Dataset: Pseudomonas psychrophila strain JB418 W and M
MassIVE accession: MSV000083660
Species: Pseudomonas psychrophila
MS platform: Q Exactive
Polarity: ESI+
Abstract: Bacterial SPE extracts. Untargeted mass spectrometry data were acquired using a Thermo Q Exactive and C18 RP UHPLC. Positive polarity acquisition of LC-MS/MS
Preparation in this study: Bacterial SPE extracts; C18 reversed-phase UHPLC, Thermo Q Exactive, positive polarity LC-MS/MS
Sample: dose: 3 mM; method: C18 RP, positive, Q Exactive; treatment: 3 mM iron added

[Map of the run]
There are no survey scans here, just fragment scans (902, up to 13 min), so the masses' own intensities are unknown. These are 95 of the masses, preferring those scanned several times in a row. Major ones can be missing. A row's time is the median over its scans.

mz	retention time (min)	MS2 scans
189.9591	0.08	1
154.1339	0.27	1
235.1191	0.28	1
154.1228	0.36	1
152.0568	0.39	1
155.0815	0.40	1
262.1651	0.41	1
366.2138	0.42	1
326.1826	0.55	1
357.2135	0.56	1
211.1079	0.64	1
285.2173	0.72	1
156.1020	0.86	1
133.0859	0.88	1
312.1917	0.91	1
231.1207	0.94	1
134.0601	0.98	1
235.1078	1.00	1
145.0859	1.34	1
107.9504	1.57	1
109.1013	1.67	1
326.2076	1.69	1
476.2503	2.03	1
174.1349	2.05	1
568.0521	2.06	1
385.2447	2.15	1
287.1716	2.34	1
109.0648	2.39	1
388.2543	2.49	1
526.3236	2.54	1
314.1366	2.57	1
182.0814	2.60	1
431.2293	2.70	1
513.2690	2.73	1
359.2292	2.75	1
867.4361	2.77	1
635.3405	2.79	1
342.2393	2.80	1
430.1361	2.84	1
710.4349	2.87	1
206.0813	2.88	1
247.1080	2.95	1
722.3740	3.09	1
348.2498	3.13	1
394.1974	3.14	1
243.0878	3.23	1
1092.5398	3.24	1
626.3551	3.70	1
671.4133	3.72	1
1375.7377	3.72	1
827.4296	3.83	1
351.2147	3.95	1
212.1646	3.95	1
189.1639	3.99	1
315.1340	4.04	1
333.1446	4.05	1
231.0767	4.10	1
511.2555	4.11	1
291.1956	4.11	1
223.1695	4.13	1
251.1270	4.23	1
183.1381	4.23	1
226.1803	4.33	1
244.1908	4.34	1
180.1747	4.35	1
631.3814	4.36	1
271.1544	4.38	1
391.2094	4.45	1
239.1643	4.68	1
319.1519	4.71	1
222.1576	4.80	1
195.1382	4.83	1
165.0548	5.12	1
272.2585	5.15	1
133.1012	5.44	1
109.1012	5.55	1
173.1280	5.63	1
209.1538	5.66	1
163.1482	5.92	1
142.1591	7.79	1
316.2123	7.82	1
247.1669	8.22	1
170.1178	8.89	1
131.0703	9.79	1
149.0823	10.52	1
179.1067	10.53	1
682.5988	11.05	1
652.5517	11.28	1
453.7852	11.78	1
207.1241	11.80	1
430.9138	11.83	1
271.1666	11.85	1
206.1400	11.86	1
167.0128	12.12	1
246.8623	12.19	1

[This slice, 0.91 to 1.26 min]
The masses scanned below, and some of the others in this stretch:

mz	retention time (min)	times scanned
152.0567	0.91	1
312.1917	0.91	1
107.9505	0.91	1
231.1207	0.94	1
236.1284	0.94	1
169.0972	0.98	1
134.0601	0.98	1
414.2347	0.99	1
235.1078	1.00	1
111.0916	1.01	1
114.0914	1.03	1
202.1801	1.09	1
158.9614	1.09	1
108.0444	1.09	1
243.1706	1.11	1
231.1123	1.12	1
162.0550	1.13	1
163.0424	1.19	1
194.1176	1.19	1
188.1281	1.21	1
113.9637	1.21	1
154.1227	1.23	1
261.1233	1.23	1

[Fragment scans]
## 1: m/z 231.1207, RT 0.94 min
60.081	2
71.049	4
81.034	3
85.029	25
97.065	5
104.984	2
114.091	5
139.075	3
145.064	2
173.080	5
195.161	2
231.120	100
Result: Reads as inorganic or metal-containing ion. This scan alone may not settle the call.

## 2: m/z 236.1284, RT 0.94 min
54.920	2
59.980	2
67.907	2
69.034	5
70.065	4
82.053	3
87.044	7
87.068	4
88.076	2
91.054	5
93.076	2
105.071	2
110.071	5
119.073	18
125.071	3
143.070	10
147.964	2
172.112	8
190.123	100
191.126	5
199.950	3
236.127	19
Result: C13H18NO3+; most likely C13H17NO3 as [M+H]+. No structure assigned. Likely class: Carboxylic acids and derivatives.
Peaks: 236.127 C13H18NO3+ (precursor); 190.123 C12H16NO+ (CH2O2 lost); 172.112 C12H14N+ (CH2O2 + H2O lost); 143.070 C7H11O3+ (C6H7N lost); 119.073 C8H9N+•; 91.054 C7H7+ (C6H11NO3 lost); 87.044 C4H7O2+ (C9H11NO lost); 69.034 C4H5O+ (C9H13NO2 lost)
Possible structures for C13H17NO3 [M+H]+ (probability): CC(=O)C(C)NC(Cc1ccccc1)C(=O)O (in silico), p=0.19; something else, p=0.81

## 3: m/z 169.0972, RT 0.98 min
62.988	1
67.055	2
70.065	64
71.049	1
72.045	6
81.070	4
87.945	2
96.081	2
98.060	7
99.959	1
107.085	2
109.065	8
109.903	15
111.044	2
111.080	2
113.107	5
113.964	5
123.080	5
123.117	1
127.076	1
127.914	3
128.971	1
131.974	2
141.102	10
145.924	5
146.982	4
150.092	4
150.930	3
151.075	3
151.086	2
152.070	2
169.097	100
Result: Tentatively Cyclo(-Ala-Pro), CC1N=C(O)C2CCCN2C1=O or a related isomer (C8H12N2O2, [M+H]+). Likely class: Carboxylic acids and derivatives.
Peaks: 169.097 C8H13N2O2+ (precursor); 141.102 C7H13N2O+ (CO lost); 113.107 C6H13N2+ (C2O2 lost); 109.065 C7H9O+ (CH4N2O lost); 98.060 C5H8NO+ (C3H5NO lost); 81.070 C6H9+ (C2H4N2O2 lost); 72.045 C3H6NO+ (C5H7NO lost); 70.065 C4H8N+ (C4H5NO2 lost)
Possible structures for C8H12N2O2 [M+H]+ (probability): Cyclo(-Ala-Pro), CC1N=C(O)C2CCCN2C1=O, p=0.44; something else, p=0.56

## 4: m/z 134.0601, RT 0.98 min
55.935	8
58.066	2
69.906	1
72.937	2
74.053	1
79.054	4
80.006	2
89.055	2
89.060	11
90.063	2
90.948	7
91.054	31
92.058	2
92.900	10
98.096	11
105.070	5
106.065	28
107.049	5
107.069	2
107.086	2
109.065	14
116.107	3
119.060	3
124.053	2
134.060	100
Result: C8H8NO+; most likely C8H7NO as [M+H]+. No structure assigned.

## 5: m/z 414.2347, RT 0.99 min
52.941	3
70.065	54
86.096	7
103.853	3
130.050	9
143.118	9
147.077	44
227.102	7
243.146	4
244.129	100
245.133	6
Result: C18H32N5O6+; most likely C18H31N5O6 as [M+H]+. No structure assigned. Likely class: Polypeptides.
Peaks: 244.129 C10H18N3O4+ (C8H14N2O2 lost); 227.102 C10H15N2O4+ (C8H17N3O2 lost); 147.077 C5H11N2O3+; 143.118 C7H15N2O+; 130.050 C5H8NO3+; 86.096 C5H12N+; 70.065 C4H8N+
Possible structures for C18H31N5O6 [M+H]+ (probability): CC(C)CC(NC(=O)CN)C(=O)N1CCCC1C(=O)NC(CCC(N)=O)C(=O)O (in silico), p=0.06; CCC(C)C(NC(=O)CN)C(=O)N1CCCC1C(=O)NC(CCC(N)=O)C(=O)O (in silico), p=0.05; something else, p=0.89

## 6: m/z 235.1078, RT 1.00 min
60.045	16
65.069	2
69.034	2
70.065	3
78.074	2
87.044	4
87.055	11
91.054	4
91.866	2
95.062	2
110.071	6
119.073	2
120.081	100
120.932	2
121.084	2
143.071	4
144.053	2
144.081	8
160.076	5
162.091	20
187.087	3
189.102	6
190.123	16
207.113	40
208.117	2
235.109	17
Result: Tentatively CYCLO(-PHE-SER), O=C1NC(Cc2ccccc2)C(=O)NC1CO or a related isomer (C12H14N2O3, [M+H]+). Likely class: Carboxylic acids and derivatives.
Peaks: 235.109 C12H15N2O3+ (precursor); 207.113 C11H15N2O2+ (CO lost); 189.102 C11H13N2O+ (CH2O2 lost); 162.091 C10H12NO+ (C2H3NO2 lost); 160.076 C10H10NO+ (C2H5NO2 lost); 144.081 C10H10N+ (C2H5NO3 lost); 120.081 C8H10N+ (C4H5NO3 lost); 87.055 C3H7N2O+ (C9H8O2 lost); 60.045 C2H6NO+ (C10H9NO2 lost)

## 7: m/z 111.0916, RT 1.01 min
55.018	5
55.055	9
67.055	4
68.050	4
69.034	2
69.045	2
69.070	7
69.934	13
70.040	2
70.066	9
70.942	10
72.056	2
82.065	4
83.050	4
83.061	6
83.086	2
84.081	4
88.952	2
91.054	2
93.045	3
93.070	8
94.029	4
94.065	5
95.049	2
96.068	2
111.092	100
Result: Ion formula C6H11N2+; adduct and structure open.

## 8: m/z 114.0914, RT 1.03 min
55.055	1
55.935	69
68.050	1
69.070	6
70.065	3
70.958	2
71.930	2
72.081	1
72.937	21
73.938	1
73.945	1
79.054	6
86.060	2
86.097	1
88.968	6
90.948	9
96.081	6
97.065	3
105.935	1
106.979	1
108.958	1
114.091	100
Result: Ion formula C6H12NO+; adduct and structure open.

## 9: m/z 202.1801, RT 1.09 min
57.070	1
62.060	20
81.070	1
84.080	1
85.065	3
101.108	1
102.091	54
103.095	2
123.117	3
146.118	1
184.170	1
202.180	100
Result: 4-Hydroxy-1-(2-hydroxyethyl)-2,2,6,6-tetramethylpiperidine, C11H23NO2, [M+H]+, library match (level 2). SMILES CC1(C)CC(O)CC(C)(C)N1CCO.
Peaks: 202.180 C11H24NO2+ (precursor); 146.118 C7H16NO2+ (C4H8 lost); 123.117 C9H15+; 102.091 C5H12NO+ (C6H12O lost); 85.065 C5H9O+ (C6H15NO lost); 84.080 C5H10N+ tetrahydropyridinium (piperidine type); 81.070 C6H9+; 62.060 C2H8NO+ (C9H16O lost)

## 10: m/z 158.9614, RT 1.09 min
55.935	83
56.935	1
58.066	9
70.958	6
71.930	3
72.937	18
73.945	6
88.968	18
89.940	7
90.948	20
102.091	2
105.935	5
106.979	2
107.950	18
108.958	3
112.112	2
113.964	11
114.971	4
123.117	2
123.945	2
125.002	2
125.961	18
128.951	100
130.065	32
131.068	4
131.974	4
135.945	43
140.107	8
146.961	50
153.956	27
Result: Reads as salt cluster ion.

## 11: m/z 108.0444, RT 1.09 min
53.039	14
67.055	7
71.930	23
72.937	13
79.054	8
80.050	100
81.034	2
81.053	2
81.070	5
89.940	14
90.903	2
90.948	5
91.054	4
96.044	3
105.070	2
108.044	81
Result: Best ion formula, uncertain: C6H6NO+. This spectrum alone may not be enough to confirm it.
Peaks: 108.044 C6H6NO+ (precursor); 80.050 C5H6N+ (CO lost); 53.039 C4H5+ (C2HNO lost)

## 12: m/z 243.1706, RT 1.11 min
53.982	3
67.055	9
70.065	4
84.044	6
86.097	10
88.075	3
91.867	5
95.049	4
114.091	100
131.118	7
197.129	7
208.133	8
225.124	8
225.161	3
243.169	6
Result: C12H23N2O3+; most likely C12H22N2O3 as [M+H]+. No structure assigned.
Peaks: 243.169 C12H23N2O3+ (precursor); 208.133 C12H18NO2+ (H2O + NH3 lost); 197.129 C10H17N2O2+ (C2H6O lost); 131.118 C6H15N2O+ (C6H8O2 lost); 114.091 C6H12NO+ (C6H11NO2 lost); 95.049 C6H7O+ (C6H16N2O2 lost); 86.097 C5H12N+ (C7H11NO3 lost); 84.044 C4H6NO+ (C8H17NO2 lost); 70.065 C4H8N+ (C8H15NO3 lost); 67.055 C5H7+ (C7H16N2O3 lost)

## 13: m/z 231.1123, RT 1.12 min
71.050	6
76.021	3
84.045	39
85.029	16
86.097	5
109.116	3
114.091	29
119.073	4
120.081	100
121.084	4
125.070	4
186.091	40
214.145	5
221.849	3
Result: Ion formula C13H15N2O2+; adduct and structure open.
Peaks: 186.091 C12H12NO+ (CH3NO lost); 125.070 C6H9N2O+ (C7H6O lost); 120.081 C8H10N+ (C5H5NO2 lost); 85.029 C4H5O2+ (C9H10N2 lost); 84.045 C4H6NO+ (C9H9NO lost); 71.050 C4H7O+ (C9H8N2O lost)
Possible structures for C13H16N2O3 [M+H-H2O]+ (probability): 4-amino-5-(2,3-dihydroindol-1-yl)-5-oxopentanoic acid, NC(CCC(=O)O)C(=O)N1CCc2ccccc21, p=0.21; something else, p=0.79

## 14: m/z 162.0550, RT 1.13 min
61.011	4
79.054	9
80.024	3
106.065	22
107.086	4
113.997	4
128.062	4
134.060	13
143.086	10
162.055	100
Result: C9H8NO2+; most likely C9H7NO2 as [M+H]+. No structure assigned.
Peaks: 162.055 C9H8NO2+ (precursor); 134.060 C8H8NO+ (CO lost); 106.065 C7H8N+ (C2O2 lost); 79.054 C6H7+ (C3HNO2 lost)
Possible structures for C9H7NO2 [M+H]+ (probability): 6-Amino-2H-chromen-2-one, Nc1ccc2oc(=O)ccc2c1, p=0.20; something else, p=0.80

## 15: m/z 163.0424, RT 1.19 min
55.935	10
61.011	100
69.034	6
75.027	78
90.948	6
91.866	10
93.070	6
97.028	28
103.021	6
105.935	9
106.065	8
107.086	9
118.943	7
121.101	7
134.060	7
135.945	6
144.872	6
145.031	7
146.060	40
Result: Best ion formula, uncertain: C6H11O3S+. This scan alone may not settle the call.
Peaks: 103.021 C4H7OS+ (C2H4O2 lost); 97.028 C5H5O2+; 75.027 C3H7S+ (C3H4O3 lost); 69.034 C4H5O+ (C2H6O2S lost); 61.011 C2H5S+ (C4H6O3 lost)
Possible structures for C6H10O3S [M+H]+ (probability): 5-methylsulfanyl-3-oxopentanoic acid, CSCCC(=O)CC(=O)O, p=0.34; something else, p=0.66

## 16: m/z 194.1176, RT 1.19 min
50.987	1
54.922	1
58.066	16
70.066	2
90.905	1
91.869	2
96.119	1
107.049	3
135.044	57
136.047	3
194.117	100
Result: [M]+ of C11H16NO2; best candidate, uncertain: (4-carboxyphenyl)methyl-trimethylazanium, C[N+](C)(C)Cc1ccc(C(=O)O)cc1.
Peaks: 194.117 C11H16NO2+ (precursor); 135.044 C8H7O2+ (C3H9N lost); 107.049 C7H7O+ (C4H9NO lost); 58.066 C3H8N+ (C8H8O2 lost)
Possible structures for C11H16NO2 [M]+ (probability): (4-carboxyphenyl)methyl-trimethylazanium, C[N+](C)(C)Cc1ccc(C(=O)O)cc1, p=0.57; (3-carboxyphenyl)methyl-trimethylazanium, C[N+](C)(C)Cc1cccc(C(=O)O)c1, p=0.06; something else, p=0.37

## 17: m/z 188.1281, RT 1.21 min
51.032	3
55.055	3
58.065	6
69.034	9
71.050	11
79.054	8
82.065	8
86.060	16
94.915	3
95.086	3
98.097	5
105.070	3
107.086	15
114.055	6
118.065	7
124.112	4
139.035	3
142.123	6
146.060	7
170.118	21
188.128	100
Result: Ion formula C9H18NO3+; adduct and structure open.
Peaks: 188.128 C9H18NO3+ (precursor); 170.118 C9H16NO2+ (H2O lost); 142.123 C8H16NO+ (CH2O2 lost); 124.112 C8H14N+ (CH2O2 + H2O lost); 118.065 C8H8N+; 114.055 C5H8NO2+ (C4H10O lost); 107.086 C8H11+; 105.070 C8H9+; 98.097 C6H12N+ (C3H6O3 lost); 95.086 C7H11+ (C2H7NO3 lost); 86.060 C4H8NO+ (C5H10O2 lost); 82.065 C5H8N+ (C4H10O3 lost); 79.054 C6H7+; 71.050 C4H7O+ (C5H11NO2 lost); 69.034 C4H5O+ (C5H13NO2 lost); 58.065 C3H8N+ (C6H10O3 lost); 55.055 C4H7+ (C5H11NO3 lost)

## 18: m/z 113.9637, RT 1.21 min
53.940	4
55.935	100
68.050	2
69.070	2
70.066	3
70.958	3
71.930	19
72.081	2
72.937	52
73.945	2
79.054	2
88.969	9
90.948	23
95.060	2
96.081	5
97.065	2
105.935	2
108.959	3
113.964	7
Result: Reads as inorganic or metal-containing ion.

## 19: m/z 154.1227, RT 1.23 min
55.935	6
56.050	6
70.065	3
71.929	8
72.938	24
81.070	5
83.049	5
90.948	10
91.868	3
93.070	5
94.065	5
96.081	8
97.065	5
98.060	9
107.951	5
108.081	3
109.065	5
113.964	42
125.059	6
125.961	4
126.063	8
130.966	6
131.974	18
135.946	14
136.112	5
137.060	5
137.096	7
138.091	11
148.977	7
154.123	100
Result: Best ion formula, uncertain: C9H16NO+.

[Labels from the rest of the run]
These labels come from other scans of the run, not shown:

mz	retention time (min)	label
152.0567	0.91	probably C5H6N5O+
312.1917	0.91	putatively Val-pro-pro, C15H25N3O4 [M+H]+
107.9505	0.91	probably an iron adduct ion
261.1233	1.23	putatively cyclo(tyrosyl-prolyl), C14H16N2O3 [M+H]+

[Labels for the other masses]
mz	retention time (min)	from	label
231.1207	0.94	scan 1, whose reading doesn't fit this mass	unknown
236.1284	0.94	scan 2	probably C13H17NO3 [M+H]+
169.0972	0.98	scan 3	tentatively Cyclo(-Ala-Pro) or an isomer, C8H12N2O2 [M+H]+
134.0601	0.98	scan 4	probably C8H7NO [M+H]+
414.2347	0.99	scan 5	probably C18H31N5O6 [M+H]+
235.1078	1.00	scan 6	tentatively CYCLO(-PHE-SER) or an isomer, C12H14N2O3 [M+H]+
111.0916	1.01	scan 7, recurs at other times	probably C6H11N2+ (perhaps background, or a peak's tail)
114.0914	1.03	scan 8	probably C6H12NO+
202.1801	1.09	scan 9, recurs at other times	putatively 4-Hydroxy-1-(2-hydroxyethyl)-2,2,6,6-tetramethylpiperidine, C11H23NO2 [M+H]+, usually a lab contaminant (perhaps background, or a peak's tail)
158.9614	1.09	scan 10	probably a salt cluster ion
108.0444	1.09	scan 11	tentatively C6H6NO+
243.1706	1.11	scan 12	probably C12H22N2O3 [M+H]+
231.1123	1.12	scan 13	C13H15N2O2+
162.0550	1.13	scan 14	probably C9H7NO2 [M+H]+
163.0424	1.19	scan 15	tentatively C6H11O3S+
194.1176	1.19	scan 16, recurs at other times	tentatively (4-carboxyphenyl)methyl-trimethylazanium, C11H16NO2 [M]+, usually a lab contaminant (perhaps background, or a peak's tail)
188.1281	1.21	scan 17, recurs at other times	C9H18NO3+ (perhaps background, or a peak's tail)
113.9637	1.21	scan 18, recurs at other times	probably an inorganic or metal-containing ion (perhaps background, or a peak's tail)
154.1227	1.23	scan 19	tentatively C9H16NO+